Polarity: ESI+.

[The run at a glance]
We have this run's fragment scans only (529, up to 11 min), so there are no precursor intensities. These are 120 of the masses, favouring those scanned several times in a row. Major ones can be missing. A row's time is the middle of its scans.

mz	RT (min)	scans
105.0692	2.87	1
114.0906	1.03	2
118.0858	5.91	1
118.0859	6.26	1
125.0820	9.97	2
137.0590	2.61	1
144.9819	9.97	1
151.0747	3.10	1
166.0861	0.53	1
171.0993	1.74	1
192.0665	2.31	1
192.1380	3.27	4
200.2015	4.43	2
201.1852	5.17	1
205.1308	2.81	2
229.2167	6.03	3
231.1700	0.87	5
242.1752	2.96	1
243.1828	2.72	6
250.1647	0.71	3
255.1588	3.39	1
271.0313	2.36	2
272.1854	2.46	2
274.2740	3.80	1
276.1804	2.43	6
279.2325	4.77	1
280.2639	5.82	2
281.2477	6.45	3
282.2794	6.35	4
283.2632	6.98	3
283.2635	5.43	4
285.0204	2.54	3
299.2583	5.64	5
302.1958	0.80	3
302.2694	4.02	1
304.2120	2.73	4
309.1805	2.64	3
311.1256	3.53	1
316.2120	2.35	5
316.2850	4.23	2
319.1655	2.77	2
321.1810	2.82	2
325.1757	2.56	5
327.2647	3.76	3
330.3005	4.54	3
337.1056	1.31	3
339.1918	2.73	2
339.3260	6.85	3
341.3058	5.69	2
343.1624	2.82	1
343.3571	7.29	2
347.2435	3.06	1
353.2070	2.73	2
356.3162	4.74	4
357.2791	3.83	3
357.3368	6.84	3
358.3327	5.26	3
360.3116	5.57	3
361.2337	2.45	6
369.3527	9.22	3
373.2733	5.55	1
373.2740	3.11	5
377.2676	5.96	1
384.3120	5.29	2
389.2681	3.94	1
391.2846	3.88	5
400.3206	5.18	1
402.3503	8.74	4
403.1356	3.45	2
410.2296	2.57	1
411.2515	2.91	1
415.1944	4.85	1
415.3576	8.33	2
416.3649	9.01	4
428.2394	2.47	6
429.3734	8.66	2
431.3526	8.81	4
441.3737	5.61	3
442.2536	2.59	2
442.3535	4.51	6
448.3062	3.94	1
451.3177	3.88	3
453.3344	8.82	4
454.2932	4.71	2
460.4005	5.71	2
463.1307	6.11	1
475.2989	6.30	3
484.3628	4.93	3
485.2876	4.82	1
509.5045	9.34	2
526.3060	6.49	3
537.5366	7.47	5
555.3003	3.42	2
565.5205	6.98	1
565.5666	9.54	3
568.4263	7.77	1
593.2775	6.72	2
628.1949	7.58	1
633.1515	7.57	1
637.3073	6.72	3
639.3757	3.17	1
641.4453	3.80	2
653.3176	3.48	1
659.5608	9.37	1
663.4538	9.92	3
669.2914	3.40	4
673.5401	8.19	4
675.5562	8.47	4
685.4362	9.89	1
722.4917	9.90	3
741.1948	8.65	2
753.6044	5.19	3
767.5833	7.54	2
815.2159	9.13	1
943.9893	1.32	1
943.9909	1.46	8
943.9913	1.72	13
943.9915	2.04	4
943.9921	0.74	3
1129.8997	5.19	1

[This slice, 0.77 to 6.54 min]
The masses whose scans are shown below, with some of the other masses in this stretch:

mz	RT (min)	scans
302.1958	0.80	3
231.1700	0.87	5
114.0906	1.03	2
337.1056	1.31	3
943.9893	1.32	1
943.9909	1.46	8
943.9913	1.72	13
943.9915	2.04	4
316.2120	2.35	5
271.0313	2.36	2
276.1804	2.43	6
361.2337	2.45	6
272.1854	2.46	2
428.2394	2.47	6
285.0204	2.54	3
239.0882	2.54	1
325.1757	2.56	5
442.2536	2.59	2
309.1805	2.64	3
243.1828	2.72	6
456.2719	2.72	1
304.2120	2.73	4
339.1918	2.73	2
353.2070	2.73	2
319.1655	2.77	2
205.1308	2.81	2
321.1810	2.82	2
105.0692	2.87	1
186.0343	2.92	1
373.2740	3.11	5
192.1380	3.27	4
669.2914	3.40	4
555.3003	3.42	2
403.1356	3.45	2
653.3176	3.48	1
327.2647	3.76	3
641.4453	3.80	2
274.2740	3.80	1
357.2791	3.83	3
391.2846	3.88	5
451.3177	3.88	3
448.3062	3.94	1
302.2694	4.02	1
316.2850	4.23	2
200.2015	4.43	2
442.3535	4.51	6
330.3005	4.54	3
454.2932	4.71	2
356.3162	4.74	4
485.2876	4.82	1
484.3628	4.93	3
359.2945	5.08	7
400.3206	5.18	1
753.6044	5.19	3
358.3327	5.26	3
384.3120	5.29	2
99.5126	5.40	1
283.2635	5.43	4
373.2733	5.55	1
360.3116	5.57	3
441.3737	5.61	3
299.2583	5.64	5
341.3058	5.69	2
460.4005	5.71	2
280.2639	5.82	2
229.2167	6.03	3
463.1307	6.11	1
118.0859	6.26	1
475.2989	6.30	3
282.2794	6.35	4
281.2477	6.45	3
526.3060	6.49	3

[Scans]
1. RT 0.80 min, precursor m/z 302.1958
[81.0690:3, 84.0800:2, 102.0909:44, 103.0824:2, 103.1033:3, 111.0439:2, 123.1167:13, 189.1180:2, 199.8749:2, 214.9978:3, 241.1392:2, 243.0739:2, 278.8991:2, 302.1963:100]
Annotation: Tentative composition C15H28NO5+. A better scan would help confirm this.
Peak assignments: 81.0690: C6H9+; 84.0800: C5H10N+; 102.0909: C5H12NO+; 111.0439: C6H7O2+ (C9H21NO3 lost); 123.1167: C9H15+ (C6H13NO5 lost); 302.1963: precursor

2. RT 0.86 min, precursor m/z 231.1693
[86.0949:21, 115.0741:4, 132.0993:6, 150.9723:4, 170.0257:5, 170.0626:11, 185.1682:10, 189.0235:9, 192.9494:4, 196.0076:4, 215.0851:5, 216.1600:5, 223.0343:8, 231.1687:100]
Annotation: The ion is C11H23N2O3+. A better scan would help confirm this.

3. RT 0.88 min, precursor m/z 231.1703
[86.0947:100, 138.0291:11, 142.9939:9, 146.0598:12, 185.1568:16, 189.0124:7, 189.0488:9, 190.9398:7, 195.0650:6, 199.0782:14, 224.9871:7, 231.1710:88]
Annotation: The ion is C11H23N2O3+. A better scan would help confirm this. Much of the strong signal is not assigned to this ion.

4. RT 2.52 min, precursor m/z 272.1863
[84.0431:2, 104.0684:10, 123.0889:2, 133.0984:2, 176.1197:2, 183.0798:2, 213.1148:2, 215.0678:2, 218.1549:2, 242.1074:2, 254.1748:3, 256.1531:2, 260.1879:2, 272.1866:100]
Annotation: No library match. No confident formula. Neutral losses: H2O to 254.1748, 3 H2O to 218.1549.

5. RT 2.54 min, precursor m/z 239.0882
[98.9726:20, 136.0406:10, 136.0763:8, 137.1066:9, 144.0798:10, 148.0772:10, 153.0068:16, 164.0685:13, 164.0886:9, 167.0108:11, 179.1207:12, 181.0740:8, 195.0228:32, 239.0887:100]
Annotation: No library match. No confident formula.

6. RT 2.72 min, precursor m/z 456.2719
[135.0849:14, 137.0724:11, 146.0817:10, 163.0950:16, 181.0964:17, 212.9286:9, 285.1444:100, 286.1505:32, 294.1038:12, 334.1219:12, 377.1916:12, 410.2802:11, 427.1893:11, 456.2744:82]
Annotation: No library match. No confident formula. Fragments with one fitting formula: 146.0817 C6H12NO3+.

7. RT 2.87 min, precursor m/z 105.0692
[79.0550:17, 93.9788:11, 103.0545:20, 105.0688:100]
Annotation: The ion is C8H9+. A better scan would help confirm this.

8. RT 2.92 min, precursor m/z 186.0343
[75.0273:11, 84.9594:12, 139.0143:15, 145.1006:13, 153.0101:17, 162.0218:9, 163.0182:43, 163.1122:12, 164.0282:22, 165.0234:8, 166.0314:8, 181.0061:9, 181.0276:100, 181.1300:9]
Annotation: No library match. No confident formula.

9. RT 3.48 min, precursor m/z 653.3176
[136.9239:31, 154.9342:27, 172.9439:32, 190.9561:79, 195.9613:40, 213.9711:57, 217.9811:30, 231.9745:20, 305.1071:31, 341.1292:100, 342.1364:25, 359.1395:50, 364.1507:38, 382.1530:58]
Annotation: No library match. No confident formula.

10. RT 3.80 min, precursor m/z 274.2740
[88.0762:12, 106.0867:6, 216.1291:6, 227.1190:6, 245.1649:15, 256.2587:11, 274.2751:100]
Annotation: Likely formula C16H35NO2 ([M+H]+, ion C16H36NO2+).

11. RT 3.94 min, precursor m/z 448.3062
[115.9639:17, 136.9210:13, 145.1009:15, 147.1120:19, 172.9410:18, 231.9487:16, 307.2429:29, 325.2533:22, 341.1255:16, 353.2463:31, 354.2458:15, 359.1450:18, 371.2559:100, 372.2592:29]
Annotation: The ion is C26H42NO5+.

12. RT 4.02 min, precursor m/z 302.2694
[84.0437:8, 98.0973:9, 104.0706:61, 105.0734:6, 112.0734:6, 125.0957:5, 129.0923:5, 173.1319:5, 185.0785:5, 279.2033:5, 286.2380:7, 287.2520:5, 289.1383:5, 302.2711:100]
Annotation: Tentative composition C17H36NO3+.
Peak assignments: 84.0437: C4H6NO+; 98.0973: C6H12N+; 104.0706: C4H10NO2+ (C13H26O lost); 125.0957: C8H13O+; 286.2380: C16H32NO3+ (CH4 lost); 302.2711: precursor

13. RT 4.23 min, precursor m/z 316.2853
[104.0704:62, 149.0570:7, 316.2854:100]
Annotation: Tentative composition C18H38NO3+.
Peak assignments: 104.0704: C4H10NO2+; 316.2854: precursor

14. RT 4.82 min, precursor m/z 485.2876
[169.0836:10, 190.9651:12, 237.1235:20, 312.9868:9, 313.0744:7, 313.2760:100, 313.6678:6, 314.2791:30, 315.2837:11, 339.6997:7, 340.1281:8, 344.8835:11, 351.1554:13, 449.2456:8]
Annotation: The ion is C22H46O9P+. A better scan would help confirm this.

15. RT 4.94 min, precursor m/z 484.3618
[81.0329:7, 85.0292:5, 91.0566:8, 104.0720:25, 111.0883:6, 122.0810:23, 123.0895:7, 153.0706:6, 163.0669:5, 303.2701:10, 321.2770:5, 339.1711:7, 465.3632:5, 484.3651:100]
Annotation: Tentative composition C27H50NO6+. A better scan would help confirm this.

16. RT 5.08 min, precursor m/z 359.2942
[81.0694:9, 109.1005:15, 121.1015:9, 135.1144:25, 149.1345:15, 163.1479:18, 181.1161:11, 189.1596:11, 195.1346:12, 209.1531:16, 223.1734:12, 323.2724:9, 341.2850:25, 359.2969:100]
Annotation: The ion is C24H39O2+.

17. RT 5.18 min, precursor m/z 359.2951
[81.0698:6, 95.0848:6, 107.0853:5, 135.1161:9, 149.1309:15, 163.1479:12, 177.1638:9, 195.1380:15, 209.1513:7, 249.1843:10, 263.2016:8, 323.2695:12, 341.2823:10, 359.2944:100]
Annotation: [M+H-H2O]+ of C24H40O3; best candidate, uncertain: Lithocholic acid, CC(CCC(=O)O)C1CCC2C3CCC4CC(O)CCC4(C)C3CCC12C. Likely class: Steroids and steroid derivatives.
Peak assignments: 81.0698: C6H9+; 95.0848: C7H11+; 107.0853: C8H11+; 135.1161: C10H15+; 163.1479: C12H19+ (C12H20O2 lost); 177.1638: C13H21+ (C11H18O2 lost); 195.1380: C12H19O2+ (C12H20 lost); 249.1843: C16H25O2+ (C8H14 lost); 263.2016: C17H27O2+ (C7H12 lost); 341.2823: C24H37O+ (H2O lost); 359.2944: precursor
Chance of each structure for C24H40O3 [M+H-H2O]+: Lithocholic acid, CC(CCC(=O)O)C1CCC2C3CCC4CC(O)CCC4(C)C3CCC12C, p=0.52; CC(CCC(=O)O)C1CCC2C3CCC4(O)CCCCC4(C)C3CCC12C, p=0.04; CC(CCC(=O)O)C1CCC2C3CCC4CCCC(O)C4(C)C3CCC12C, p=0.04; other, p=0.40

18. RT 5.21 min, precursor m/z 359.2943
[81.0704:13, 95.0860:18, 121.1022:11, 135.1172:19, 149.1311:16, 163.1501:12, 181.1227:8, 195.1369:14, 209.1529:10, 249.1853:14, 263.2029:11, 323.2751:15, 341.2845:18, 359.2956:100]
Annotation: [M+H-H2O]+ of C24H40O3; best candidate, uncertain: Lithocholic acid, CC(CCC(=O)O)C1CCC2C3CCC4CC(O)CCC4(C)C3CCC12C. Likely class: Steroids and steroid derivatives.
Peak assignments: 81.0704: C6H9+; 95.0860: C7H11+; 135.1172: C10H15+; 181.1227: C11H17O2+ (C13H22 lost); 195.1369: C12H19O2+ (C12H20 lost); 209.1529: C13H21O2+ (C11H18 lost); 249.1853: C16H25O2+ (C8H14 lost); 323.2751: C24H35+ (2 H2O lost); 341.2845: C24H37O+ (H2O lost); 359.2956: precursor
Chance of each structure for C24H40O3 [M+H-H2O]+: Lithocholic acid, CC(CCC(=O)O)C1CCC2C3CCC4CC(O)CCC4(C)C3CCC12C, p=0.51; CC(CCC(=O)O)C1CCC2C3CCC4(O)CCCCC4(C)C3CCC12C, p=0.04; CC(CCC(=O)O)C1CCC2C3CCC4CCCC(O)C4(C)C3CCC12C, p=0.04; other, p=0.41

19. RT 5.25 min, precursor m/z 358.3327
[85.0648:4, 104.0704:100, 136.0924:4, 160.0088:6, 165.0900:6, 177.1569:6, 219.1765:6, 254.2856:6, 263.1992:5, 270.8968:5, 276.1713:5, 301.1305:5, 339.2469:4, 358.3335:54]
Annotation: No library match. Formula candidates: C21H44NO3+ 0.56. If right, neutral C21H43NO3, [M+H]+. Assuming C21H44NO3+: peaks explained: 254.2856 C17H36N+, 104.0704 C4H10NO2+, 85.0648 C5H9O+.

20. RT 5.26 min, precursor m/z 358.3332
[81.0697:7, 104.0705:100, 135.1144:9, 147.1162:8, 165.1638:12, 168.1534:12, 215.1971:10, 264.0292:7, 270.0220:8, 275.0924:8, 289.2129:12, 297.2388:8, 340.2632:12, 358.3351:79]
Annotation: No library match. Formula candidates: C21H44NO3+ 0.26. Fragments with one fitting formula: 147.1162 C11H15+, 104.0705 C4H10NO2+, 81.0697 C6H9+.

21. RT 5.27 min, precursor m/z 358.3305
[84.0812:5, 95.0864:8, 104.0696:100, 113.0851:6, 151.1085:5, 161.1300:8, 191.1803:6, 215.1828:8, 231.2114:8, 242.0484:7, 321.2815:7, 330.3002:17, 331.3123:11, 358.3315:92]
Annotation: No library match. Formula candidates: C21H44NO3+ 0.40. Neutral losses: C2H4 to 330.3002. Fragments with one fitting formula: 104.0696 C4H10NO2+, 95.0864 C7H11+, 84.0812 C5H10N+.

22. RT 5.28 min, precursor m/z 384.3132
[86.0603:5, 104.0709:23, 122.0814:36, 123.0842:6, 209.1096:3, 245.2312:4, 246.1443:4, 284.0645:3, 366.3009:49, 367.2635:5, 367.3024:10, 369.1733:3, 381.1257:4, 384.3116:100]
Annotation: Tentative composition C22H42NO4+. A better scan would help confirm this.
Peak assignments: 86.0603: C4H8NO+; 104.0709: C4H10NO2+; 122.0814: C4H12NO3+; 366.3009: C22H40NO3+ (H2O lost); 384.3116: precursor

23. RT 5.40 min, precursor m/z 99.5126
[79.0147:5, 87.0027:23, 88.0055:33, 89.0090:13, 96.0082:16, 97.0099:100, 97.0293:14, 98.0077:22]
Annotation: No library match. No confident formula.

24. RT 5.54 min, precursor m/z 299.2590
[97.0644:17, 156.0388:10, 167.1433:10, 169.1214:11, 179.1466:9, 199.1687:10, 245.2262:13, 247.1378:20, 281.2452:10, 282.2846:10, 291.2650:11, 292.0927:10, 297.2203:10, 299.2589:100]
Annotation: Tentative composition C18H35O3+.

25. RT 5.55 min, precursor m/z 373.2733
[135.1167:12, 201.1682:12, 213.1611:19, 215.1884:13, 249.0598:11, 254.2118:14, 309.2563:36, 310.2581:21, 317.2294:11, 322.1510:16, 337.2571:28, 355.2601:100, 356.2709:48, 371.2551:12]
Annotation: The ion is C24H37O3+.

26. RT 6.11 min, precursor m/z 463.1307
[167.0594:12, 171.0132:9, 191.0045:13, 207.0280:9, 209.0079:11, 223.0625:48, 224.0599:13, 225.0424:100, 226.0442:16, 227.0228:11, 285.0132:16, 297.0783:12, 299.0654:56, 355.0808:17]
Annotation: Likely siloxane background ion.

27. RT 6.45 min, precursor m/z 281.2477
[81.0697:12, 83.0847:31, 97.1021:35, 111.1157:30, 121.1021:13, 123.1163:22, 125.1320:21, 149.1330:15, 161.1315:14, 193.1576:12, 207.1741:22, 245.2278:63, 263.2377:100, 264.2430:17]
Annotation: Likely formula C18H32O2 ([M+H]+, ion C18H33O2+). Likely class: Fatty Acyls.
Peak assignments: 81.0697: C6H9+; 83.0847: C6H11+ (C12H22O2 lost); 97.1021: C7H13+ (C11H20O2 lost); 111.1157: C8H15+ (C10H18O2 lost); 121.1021: C9H13+ (C9H20O2 lost); 123.1163: C9H15+ (C9H18O2 lost); 125.1320: C9H17+ (C9H16O2 lost); 149.1330: C11H17+ (C7H16O2 lost); 193.1576: C13H21O+ (C5H12O lost); 207.1741: C14H23O+ (C4H10O lost); 245.2278: C18H29+ (2 H2O lost); 263.2377: C18H31O+ (H2O lost)

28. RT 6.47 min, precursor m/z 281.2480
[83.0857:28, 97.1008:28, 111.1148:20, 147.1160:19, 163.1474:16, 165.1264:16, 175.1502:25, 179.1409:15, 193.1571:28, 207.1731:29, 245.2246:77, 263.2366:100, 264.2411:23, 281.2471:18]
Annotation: Likely formula C18H32O2 ([M+H]+, ion C18H33O2+). Likely class: Fatty Acyls.
Peak assignments: 83.0857: C6H11+ (C12H22O2 lost); 97.1008: C7H13+ (C11H20O2 lost); 147.1160: C11H15+; 163.1474: C12H19+ (C6H14O2 lost); 165.1264: C11H17O+ (C7H16O lost); 207.1731: C14H23O+ (C4H10O lost); 245.2246: C18H29+ (2 H2O lost); 263.2366: C18H31O+ (H2O lost); 281.2471: precursor

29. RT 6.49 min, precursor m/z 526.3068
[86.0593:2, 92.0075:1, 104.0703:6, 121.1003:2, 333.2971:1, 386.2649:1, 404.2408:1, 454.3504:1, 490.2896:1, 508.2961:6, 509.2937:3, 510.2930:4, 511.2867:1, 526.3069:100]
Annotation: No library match. No confident formula. Neutral losses: H2O to 508.2961. Fragments with one fitting formula: 104.0703 C4H10NO2+, 86.0593 C4H8NO+.

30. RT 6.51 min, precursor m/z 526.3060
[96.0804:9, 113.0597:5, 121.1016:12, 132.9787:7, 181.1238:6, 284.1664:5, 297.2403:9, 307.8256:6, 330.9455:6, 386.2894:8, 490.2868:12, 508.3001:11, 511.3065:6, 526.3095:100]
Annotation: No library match. No confident formula. Fragments with one fitting formula: 121.1016 C9H13+, 96.0804 C6H10N+.

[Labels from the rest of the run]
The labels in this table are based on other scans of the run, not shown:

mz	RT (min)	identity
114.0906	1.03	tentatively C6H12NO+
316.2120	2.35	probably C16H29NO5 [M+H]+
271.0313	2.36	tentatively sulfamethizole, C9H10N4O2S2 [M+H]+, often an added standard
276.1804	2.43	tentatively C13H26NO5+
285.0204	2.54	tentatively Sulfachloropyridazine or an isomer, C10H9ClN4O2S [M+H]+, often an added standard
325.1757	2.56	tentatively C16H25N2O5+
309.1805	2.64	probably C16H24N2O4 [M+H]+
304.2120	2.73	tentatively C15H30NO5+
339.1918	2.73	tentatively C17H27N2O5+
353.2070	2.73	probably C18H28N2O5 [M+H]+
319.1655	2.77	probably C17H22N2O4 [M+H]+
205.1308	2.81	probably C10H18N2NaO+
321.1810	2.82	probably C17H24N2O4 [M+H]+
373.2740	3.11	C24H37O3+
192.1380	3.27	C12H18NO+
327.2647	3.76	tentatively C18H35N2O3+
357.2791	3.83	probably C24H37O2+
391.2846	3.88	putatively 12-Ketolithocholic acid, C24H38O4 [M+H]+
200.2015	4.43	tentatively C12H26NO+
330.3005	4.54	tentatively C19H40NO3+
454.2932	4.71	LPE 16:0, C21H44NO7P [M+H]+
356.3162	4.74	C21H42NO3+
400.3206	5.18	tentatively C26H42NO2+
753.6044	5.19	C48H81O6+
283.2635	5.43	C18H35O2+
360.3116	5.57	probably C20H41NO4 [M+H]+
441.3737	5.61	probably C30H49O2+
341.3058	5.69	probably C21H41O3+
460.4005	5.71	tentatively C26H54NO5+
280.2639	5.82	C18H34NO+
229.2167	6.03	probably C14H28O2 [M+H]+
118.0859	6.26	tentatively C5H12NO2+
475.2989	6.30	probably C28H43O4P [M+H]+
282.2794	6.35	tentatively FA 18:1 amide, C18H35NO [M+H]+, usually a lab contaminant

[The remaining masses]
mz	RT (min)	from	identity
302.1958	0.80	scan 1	tentatively C15H28NO5+
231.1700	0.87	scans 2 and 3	probably C11H23N2O3+
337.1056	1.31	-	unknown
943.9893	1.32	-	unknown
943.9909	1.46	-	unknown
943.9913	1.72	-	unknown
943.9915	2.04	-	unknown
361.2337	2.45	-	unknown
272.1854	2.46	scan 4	unknown
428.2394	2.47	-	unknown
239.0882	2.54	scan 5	unknown
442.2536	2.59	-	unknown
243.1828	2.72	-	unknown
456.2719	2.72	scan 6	unknown
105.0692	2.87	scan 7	probably C8H9+
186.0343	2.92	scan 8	unknown
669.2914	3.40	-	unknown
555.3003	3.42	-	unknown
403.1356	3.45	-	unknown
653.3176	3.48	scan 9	unknown
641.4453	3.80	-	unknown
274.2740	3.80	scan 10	probably C16H35NO2 [M+H]+
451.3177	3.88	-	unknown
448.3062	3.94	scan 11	probably C26H42NO5+
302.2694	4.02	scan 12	tentatively C17H36NO3+
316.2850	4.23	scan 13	tentatively C18H38NO3+
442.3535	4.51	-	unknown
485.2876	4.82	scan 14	probably C22H46O9P+
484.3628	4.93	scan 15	tentatively C27H50NO6+
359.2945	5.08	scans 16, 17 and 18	tentatively Lithocholic acid, C24H40O3 [M+H-H2O]+
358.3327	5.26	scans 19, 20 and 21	unknown
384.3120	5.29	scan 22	tentatively C22H42NO4+
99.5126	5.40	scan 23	unknown
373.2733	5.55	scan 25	probably C24H37O3+
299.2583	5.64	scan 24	tentatively C18H35O3+
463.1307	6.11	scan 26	probably a siloxane background ion
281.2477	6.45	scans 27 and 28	probably C18H32O2 [M+H]+
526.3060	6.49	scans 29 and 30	unknown